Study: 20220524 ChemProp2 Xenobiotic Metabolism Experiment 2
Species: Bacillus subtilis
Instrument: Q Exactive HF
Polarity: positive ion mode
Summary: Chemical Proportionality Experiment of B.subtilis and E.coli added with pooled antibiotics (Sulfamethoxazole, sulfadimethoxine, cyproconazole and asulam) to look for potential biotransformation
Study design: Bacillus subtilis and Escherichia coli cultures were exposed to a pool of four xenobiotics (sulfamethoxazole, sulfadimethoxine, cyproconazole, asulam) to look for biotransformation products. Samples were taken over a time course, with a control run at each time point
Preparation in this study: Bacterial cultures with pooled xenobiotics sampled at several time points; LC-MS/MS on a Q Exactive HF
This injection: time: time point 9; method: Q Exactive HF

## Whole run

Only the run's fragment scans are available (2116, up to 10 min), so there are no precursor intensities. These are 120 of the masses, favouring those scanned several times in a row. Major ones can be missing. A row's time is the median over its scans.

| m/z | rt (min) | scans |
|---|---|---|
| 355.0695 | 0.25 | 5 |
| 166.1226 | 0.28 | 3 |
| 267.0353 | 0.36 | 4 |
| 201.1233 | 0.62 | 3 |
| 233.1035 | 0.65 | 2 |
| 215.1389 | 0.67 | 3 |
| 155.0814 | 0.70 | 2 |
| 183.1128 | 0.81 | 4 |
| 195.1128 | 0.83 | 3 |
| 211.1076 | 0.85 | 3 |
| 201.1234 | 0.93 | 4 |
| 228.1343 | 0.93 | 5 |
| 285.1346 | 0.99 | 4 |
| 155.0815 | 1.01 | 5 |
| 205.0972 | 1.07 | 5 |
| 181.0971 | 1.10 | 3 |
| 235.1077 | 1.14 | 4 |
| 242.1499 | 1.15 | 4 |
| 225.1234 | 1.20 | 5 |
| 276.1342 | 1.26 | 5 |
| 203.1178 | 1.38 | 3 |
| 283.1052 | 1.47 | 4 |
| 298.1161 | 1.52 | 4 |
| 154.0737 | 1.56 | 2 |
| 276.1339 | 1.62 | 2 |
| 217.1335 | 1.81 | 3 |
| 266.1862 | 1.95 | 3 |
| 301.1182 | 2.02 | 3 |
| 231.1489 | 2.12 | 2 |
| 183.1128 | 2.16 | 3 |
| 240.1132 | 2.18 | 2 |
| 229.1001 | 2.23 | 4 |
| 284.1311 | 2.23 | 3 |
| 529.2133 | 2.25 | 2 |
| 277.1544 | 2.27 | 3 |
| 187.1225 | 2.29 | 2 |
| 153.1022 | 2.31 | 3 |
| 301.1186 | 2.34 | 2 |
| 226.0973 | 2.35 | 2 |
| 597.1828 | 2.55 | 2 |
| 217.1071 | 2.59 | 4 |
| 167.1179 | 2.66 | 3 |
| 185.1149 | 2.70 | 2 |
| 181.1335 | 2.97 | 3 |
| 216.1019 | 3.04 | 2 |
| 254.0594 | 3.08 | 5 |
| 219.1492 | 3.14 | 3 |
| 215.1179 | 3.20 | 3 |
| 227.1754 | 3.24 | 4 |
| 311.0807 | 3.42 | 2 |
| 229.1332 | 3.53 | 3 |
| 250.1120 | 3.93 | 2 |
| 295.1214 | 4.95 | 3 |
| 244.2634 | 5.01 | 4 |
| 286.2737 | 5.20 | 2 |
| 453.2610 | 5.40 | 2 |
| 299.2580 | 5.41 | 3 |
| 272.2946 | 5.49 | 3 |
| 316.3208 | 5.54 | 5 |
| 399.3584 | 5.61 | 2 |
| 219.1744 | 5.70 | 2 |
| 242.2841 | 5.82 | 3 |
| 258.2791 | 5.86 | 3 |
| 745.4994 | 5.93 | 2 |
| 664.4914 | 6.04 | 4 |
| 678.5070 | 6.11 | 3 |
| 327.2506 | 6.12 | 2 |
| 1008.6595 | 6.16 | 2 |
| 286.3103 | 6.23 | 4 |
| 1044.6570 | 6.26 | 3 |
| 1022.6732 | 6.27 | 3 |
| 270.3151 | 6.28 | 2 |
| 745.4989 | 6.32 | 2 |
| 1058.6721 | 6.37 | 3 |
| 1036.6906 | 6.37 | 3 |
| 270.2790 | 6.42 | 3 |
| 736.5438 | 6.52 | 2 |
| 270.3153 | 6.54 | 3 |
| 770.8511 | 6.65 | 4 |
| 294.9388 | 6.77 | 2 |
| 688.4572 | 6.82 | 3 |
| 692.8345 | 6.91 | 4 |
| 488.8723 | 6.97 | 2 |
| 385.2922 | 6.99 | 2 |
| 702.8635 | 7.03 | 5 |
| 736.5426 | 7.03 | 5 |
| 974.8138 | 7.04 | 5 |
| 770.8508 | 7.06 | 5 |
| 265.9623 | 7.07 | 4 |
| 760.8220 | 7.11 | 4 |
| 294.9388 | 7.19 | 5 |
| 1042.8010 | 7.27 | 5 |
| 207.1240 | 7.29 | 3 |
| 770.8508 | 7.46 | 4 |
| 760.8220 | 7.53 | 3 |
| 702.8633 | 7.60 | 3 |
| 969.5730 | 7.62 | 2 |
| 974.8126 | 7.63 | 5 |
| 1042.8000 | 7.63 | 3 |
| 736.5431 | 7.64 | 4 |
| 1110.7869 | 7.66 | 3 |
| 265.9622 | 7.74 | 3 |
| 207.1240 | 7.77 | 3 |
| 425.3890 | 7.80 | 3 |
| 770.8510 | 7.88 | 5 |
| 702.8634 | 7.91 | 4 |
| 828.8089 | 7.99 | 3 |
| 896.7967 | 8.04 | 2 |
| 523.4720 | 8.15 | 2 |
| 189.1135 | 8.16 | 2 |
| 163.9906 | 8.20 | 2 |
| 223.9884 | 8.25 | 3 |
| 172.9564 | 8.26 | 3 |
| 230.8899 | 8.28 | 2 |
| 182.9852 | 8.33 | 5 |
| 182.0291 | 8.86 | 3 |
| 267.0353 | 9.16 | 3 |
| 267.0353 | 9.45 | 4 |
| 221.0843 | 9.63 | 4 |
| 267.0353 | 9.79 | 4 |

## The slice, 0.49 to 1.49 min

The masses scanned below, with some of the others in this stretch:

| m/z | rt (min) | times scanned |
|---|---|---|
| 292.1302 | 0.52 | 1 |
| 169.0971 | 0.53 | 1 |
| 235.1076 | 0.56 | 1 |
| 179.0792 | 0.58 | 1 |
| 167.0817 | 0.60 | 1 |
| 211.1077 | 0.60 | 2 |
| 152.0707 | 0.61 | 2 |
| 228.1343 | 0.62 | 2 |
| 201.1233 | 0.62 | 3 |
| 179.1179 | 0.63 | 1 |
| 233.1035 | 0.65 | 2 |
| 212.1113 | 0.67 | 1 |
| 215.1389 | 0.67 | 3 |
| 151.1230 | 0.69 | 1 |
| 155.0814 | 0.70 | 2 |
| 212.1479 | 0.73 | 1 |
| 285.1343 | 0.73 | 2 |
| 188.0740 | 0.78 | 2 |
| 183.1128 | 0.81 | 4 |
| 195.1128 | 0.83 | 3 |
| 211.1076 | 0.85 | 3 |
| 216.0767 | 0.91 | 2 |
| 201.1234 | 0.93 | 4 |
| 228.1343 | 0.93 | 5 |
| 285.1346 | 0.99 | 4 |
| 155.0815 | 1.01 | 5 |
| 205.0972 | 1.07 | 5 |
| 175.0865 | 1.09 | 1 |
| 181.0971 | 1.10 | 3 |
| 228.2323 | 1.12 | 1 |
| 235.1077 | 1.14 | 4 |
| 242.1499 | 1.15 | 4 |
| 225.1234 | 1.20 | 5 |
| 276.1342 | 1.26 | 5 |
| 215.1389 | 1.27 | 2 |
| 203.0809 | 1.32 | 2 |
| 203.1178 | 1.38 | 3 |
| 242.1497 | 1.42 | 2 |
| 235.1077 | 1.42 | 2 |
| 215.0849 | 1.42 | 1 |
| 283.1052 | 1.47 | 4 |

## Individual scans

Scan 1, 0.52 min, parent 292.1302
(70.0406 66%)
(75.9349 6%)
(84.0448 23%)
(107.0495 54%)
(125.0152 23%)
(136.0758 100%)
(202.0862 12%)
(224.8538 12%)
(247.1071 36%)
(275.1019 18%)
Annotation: The ion is C14H18N3O4+. Likely class: Carboxylic acids and derivatives.
Peak assignments:
247.1071 = C13H15N2O3+ (CH3NO lost)
202.0862 = C12H12NO2+ (C2H6N2O2 lost)
136.0758 = C8H10NO+
107.0495 = C7H7O+
84.0448 = C4H6NO+
Structure candidates for C14H17N3O4 [M+H]+, most likely first:
NC(=O)CCC1NC(=O)C(Cc2ccc(O)cc2)NC1=O (in silico): 0.12
not listed: 0.88

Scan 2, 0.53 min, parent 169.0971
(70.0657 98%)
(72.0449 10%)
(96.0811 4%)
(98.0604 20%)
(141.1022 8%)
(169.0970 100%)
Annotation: The ion is C8H13N2O2+. Likely class: Carboxylic acids and derivatives.
Peak assignments:
169.0970 = precursor
141.1022 = C7H13N2O+ (CO lost)
98.0604 = C5H8NO+ (C3H5NO lost)
72.0449 = C3H6NO+ (C5H7NO lost)
70.0657 = C4H8N+ (C4H5NO2 lost)

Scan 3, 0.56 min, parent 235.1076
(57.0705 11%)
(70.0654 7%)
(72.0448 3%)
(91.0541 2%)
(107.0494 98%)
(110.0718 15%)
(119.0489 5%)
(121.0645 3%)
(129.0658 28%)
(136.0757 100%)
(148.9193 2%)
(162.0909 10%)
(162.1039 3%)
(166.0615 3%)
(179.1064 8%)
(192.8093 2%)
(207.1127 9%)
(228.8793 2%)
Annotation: The ion is C12H15N2O3+. Likely class: Carboxylic acids and derivatives.
Peak assignments:
207.1127 = C11H15N2O2+ (CO lost)
179.1064 = C11H15O2+ (CN2O lost)
162.0909 = C10H12NO+ (C2H3NO2 lost)
136.0757 = C8H10NO+ (C4H5NO2 lost)
129.0658 = C5H9N2O2+
119.0489 = C8H7O+
107.0494 = C7H7O+
70.0654 = C4H8N+
57.0705 = C4H9+

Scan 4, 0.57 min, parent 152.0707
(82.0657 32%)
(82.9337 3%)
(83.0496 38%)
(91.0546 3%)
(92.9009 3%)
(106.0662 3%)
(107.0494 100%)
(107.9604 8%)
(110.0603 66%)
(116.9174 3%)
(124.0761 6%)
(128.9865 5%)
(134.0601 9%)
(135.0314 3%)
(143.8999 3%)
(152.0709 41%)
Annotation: The ion is C8H10NO2+.
Peak assignments:
152.0709 = precursor
134.0601 = C8H8NO+ (H2O lost)
124.0761 = C7H10NO+ (CO lost)
110.0603 = C6H8NO+ (C2H2O lost)
107.0494 = C7H7O+ (CH3NO lost)
83.0496 = C5H7O+ (C3H3NO lost)
82.0657 = C5H8N+ (C3H2O2 lost)

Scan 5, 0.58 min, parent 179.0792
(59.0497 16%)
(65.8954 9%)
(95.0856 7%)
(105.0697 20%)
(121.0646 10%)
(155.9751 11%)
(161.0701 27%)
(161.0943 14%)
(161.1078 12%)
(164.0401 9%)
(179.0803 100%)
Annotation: The ion is C7H12N2NaO2+. Another ion of the same compound would help confirm this.

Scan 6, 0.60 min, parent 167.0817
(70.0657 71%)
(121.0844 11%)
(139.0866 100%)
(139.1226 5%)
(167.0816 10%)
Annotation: The ion is C8H11N2O2+.
Peak assignments:
167.0816 = precursor
139.0866 = C7H11N2O+ (CO lost)
70.0657 = C4H8N+ (C4H3NO2 lost)
Structure candidates for C8H10N2O2 [M+H]+, most likely first:
C=C1NC(=O)C2CCCN2C1=O: 0.29
not listed: 0.71

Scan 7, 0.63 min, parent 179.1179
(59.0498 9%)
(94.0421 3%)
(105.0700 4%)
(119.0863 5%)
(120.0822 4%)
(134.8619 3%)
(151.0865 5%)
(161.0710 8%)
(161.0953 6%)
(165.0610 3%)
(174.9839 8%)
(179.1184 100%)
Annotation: Best ion formula, uncertain: C10H15N2O+.

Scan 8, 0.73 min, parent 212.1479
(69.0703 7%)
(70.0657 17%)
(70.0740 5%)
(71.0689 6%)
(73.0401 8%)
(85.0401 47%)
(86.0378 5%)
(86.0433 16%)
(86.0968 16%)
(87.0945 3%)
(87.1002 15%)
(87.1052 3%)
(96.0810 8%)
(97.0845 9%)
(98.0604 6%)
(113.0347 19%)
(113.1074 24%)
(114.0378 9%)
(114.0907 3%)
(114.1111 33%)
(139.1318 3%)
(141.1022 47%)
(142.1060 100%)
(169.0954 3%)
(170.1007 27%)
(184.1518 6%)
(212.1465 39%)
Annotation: Best ion formula, uncertain: C11H19N2O2+. What was isolated is the M+1 isotope of that ion.

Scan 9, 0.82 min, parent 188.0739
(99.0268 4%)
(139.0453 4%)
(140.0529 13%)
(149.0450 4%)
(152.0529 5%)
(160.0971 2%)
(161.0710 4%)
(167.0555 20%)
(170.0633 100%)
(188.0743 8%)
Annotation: C8H14NO2S+; most likely C8H13NO2S as [M+H]+. No structure assigned. Likely class: Azoles.
Peak assignments:
188.0743 = precursor
170.0633 = C8H12NOS+ (H2O lost)
152.0529 = C8H10NS+ (2 H2O lost)
140.0529 = C7H10NS+ (CH4O2 lost)
99.0268 = C5H7S+ (C3H7NO2 lost)

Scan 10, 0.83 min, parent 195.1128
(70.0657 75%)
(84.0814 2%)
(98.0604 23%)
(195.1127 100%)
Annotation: The ion is C10H15N2O2+.
Peak assignments:
195.1127 = precursor
98.0604 = C5H8NO+ (C5H7NO lost)
70.0657 = C4H8N+

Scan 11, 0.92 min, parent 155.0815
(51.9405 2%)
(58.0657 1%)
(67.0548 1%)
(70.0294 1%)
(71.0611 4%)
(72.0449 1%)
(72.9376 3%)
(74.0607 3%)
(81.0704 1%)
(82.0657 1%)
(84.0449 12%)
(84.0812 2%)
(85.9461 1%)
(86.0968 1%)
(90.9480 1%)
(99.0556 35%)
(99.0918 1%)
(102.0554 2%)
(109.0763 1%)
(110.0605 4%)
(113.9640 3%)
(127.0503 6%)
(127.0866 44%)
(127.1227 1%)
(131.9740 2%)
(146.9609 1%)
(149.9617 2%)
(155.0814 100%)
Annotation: The ion is C7H11N2O2+. May be an in-source fragment.
Peak assignments:
155.0814 = precursor
127.0866 = C6H11N2O+ (CO lost)
127.0503 = C5H7N2O2+ (C2H4 lost)
110.0605 = C6H8NO+ (CH3NO lost)
102.0554 = C4H8NO2+ (C3H3N lost)
99.0556 = C4H7N2O+ (C3H4O lost)
84.0812 = C5H10N+ (C2HNO2 lost)
84.0449 = C4H6NO+ (C3H5NO lost)
74.0607 = C3H8NO+ (C4H3NO lost)
71.0611 = C3H7N2+ (C4H4O2 lost)

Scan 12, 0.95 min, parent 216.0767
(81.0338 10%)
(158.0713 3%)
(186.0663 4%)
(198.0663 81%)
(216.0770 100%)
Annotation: C11H10N3O2+; most likely C11H9N3O2 as [M+H]+. No structure assigned.
Peak assignments:
216.0770 = precursor
198.0663 = C11H8N3O+ (H2O lost)
186.0663 = C10H8N3O+ (CH2O lost)
81.0338 = C5H5O+
Structure candidates for C11H9N3O2 [M+H]+, most likely first:
Pirquinozol, O=c1[nH]c2ccccc2c2cc(CO)nn12: 0.22
not listed: 0.78

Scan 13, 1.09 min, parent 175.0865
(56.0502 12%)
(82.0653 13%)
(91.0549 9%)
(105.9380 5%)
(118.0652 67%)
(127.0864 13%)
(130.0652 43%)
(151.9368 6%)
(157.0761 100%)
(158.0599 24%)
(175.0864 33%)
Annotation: The ion is C10H11N2O+. May be an in-source fragment.
Peak assignments:
175.0864 = precursor
158.0599 = C10H8NO+ (NH3 lost)
157.0761 = C10H9N2+ (H2O lost)
130.0652 = C9H8N+ (CH3NO lost)
118.0652 = C8H8N+ (C2H3NO lost)
91.0549 = C7H7+ (C3H4N2O lost)
82.0653 = C5H8N+ (C5H3NO lost)
56.0502 = C3H6N+

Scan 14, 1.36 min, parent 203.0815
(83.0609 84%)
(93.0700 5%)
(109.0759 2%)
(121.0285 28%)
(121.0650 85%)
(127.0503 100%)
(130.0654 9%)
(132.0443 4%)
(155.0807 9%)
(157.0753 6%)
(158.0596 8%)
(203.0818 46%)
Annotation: The ion is C11H11N2O2+. May be an in-source fragment.
Peak assignments:
203.0818 = precursor
158.0596 = C10H8NO+ (CH3NO lost)
157.0753 = C10H9N2+ (CH2O2 lost)
132.0443 = C8H6NO+ (C3H5NO lost)
130.0654 = C9H8N+ (C2H3NO2 lost)
127.0503 = C5H7N2O2+ (C6H4 lost)
121.0650 = C8H9O+ (C3H2N2O lost)
121.0285 = C7H5O2+ (C4H6N2 lost)
93.0700 = C7H9+
83.0609 = C4H7N2+

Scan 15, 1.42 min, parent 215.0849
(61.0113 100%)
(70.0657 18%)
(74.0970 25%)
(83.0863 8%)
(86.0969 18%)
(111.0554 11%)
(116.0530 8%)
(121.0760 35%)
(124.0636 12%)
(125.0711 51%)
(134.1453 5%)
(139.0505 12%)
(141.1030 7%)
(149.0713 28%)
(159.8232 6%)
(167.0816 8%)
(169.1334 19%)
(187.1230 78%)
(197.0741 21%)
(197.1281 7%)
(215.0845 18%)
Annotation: C9H15N2O2S+; most likely C9H14N2O2S as [M+H]+. No structure assigned.
Peak assignments:
215.0845 = precursor
197.0741 = C9H13N2OS+ (H2O lost)
167.0816 = C8H11N2O2+ (CH4S lost)
149.0713 = C8H9N2O+
141.1030 = C7H13N2O+ (C2H2OS lost)
139.0505 = C6H7N2O2+ (C3H8S lost)
125.0711 = C6H9N2O+ (C3H6OS lost)
124.0636 = C6H8N2O+•
121.0760 = C7H9N2+ (C2H6O2S lost)
116.0530 = C5H10NS+ (C4H5NO2 lost)
111.0554 = C5H7N2O+
86.0969 = C5H12N+
83.0863 = C6H11+
74.0970 = C4H12N+
70.0657 = C4H8N+
61.0113 = C2H5S+

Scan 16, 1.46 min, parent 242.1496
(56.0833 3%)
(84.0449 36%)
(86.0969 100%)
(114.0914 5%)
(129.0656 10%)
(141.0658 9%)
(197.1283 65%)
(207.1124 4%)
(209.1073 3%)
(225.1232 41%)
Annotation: Tentatively CC(C)CC1NC(=O)C(CCC(N)=O)NC1=O or a related isomer (C11H19N3O3, [M+H]+). Likely class: Carboxylic acids and derivatives.
Peak assignments:
225.1232 = C11H17N2O3+ (NH3 lost)
207.1124 = C11H15N2O2+ (H2O + NH3 lost)
197.1283 = C10H17N2O2+ (CH3NO lost)
141.0658 = C6H9N2O2+
129.0656 = C5H9N2O2+
114.0914 = C6H12NO+
86.0969 = C5H12N+
84.0449 = C4H6NO+

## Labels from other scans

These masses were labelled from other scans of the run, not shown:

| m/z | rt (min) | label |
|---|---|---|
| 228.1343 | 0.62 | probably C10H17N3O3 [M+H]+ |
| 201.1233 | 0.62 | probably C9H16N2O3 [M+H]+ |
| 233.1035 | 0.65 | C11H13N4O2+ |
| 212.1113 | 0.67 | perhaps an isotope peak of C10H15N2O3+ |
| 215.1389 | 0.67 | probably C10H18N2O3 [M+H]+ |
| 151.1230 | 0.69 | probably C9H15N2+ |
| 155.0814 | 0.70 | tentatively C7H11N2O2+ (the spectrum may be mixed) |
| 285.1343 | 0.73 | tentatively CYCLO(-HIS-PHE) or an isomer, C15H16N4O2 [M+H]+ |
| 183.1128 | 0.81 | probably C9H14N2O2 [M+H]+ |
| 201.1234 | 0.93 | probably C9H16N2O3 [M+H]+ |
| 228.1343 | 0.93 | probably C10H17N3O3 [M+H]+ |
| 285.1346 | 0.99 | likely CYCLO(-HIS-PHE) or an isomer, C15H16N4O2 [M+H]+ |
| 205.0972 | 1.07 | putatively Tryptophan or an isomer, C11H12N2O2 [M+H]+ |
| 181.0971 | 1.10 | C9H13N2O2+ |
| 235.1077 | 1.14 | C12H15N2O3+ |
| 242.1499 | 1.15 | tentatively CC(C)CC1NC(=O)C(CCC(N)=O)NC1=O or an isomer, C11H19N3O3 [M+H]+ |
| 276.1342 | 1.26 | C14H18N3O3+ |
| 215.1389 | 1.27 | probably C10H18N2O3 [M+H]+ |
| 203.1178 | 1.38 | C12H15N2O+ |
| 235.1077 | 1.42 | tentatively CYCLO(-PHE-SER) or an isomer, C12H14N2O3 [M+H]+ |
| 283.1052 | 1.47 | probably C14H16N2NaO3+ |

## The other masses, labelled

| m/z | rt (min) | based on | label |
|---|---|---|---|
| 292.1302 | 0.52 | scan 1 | C14H18N3O4+ |
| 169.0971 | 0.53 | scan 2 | C8H13N2O2+ |
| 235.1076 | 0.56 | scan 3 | C12H15N2O3+ |
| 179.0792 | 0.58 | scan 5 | probably C7H12N2NaO2+ |
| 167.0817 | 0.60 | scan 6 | C8H11N2O2+ |
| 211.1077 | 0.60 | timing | probably [M+H-NH3]+ of the molecule that gives 228.1343 (C10H17N3O3) |
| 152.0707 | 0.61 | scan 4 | C8H10NO2+ |
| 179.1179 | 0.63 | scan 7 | tentatively C10H15N2O+ |
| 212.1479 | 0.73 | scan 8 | perhaps an isotope peak of C11H19N2O2+ |
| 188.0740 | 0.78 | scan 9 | probably C8H13NO2S [M+H]+ |
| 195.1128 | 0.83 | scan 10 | C10H15N2O2+ |
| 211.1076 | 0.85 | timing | probably [M+H-NH3]+ of the molecule that gives 228.1343 (C10H17N3O3) |
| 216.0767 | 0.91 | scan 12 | probably C11H9N3O2 [M+H]+ |
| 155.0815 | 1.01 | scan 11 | C7H11N2O2+ |
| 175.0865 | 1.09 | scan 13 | C10H11N2O+ |
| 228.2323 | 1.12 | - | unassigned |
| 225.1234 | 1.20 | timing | probably [M+H-NH3]+ of the molecule that gives 242.1499 (tentatively CC(C)CC1NC(=O)C(CCC(N)=O)NC1=O or an isomer) |
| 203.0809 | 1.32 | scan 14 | C11H11N2O2+ |
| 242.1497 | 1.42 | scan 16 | tentatively CC(C)CC1NC(=O)C(CCC(N)=O)NC1=O or an isomer, C11H19N3O3 [M+H]+ |
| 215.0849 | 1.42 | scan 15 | probably C9H14N2O2S [M+H]+ |

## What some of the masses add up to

- At 0.62 min, 2 masses probably come from one molecule, C10H17N3O3: 228.1343 [M+H]+ and 211.1077 [M+H-NH3]+.
- At 0.93 min, 2 masses probably come from one molecule, C10H17N3O3: 228.1343 [M+H]+ and 211.1076 [M+H-NH3]+.
- At 1.15 min, 2 masses probably come from one molecule, tentatively CC(C)CC1NC(=O)C(CCC(N)=O)NC1=O or an isomer (C11H19N3O3): 242.1499 [M+H]+ and 225.1234 [M+H-NH3]+.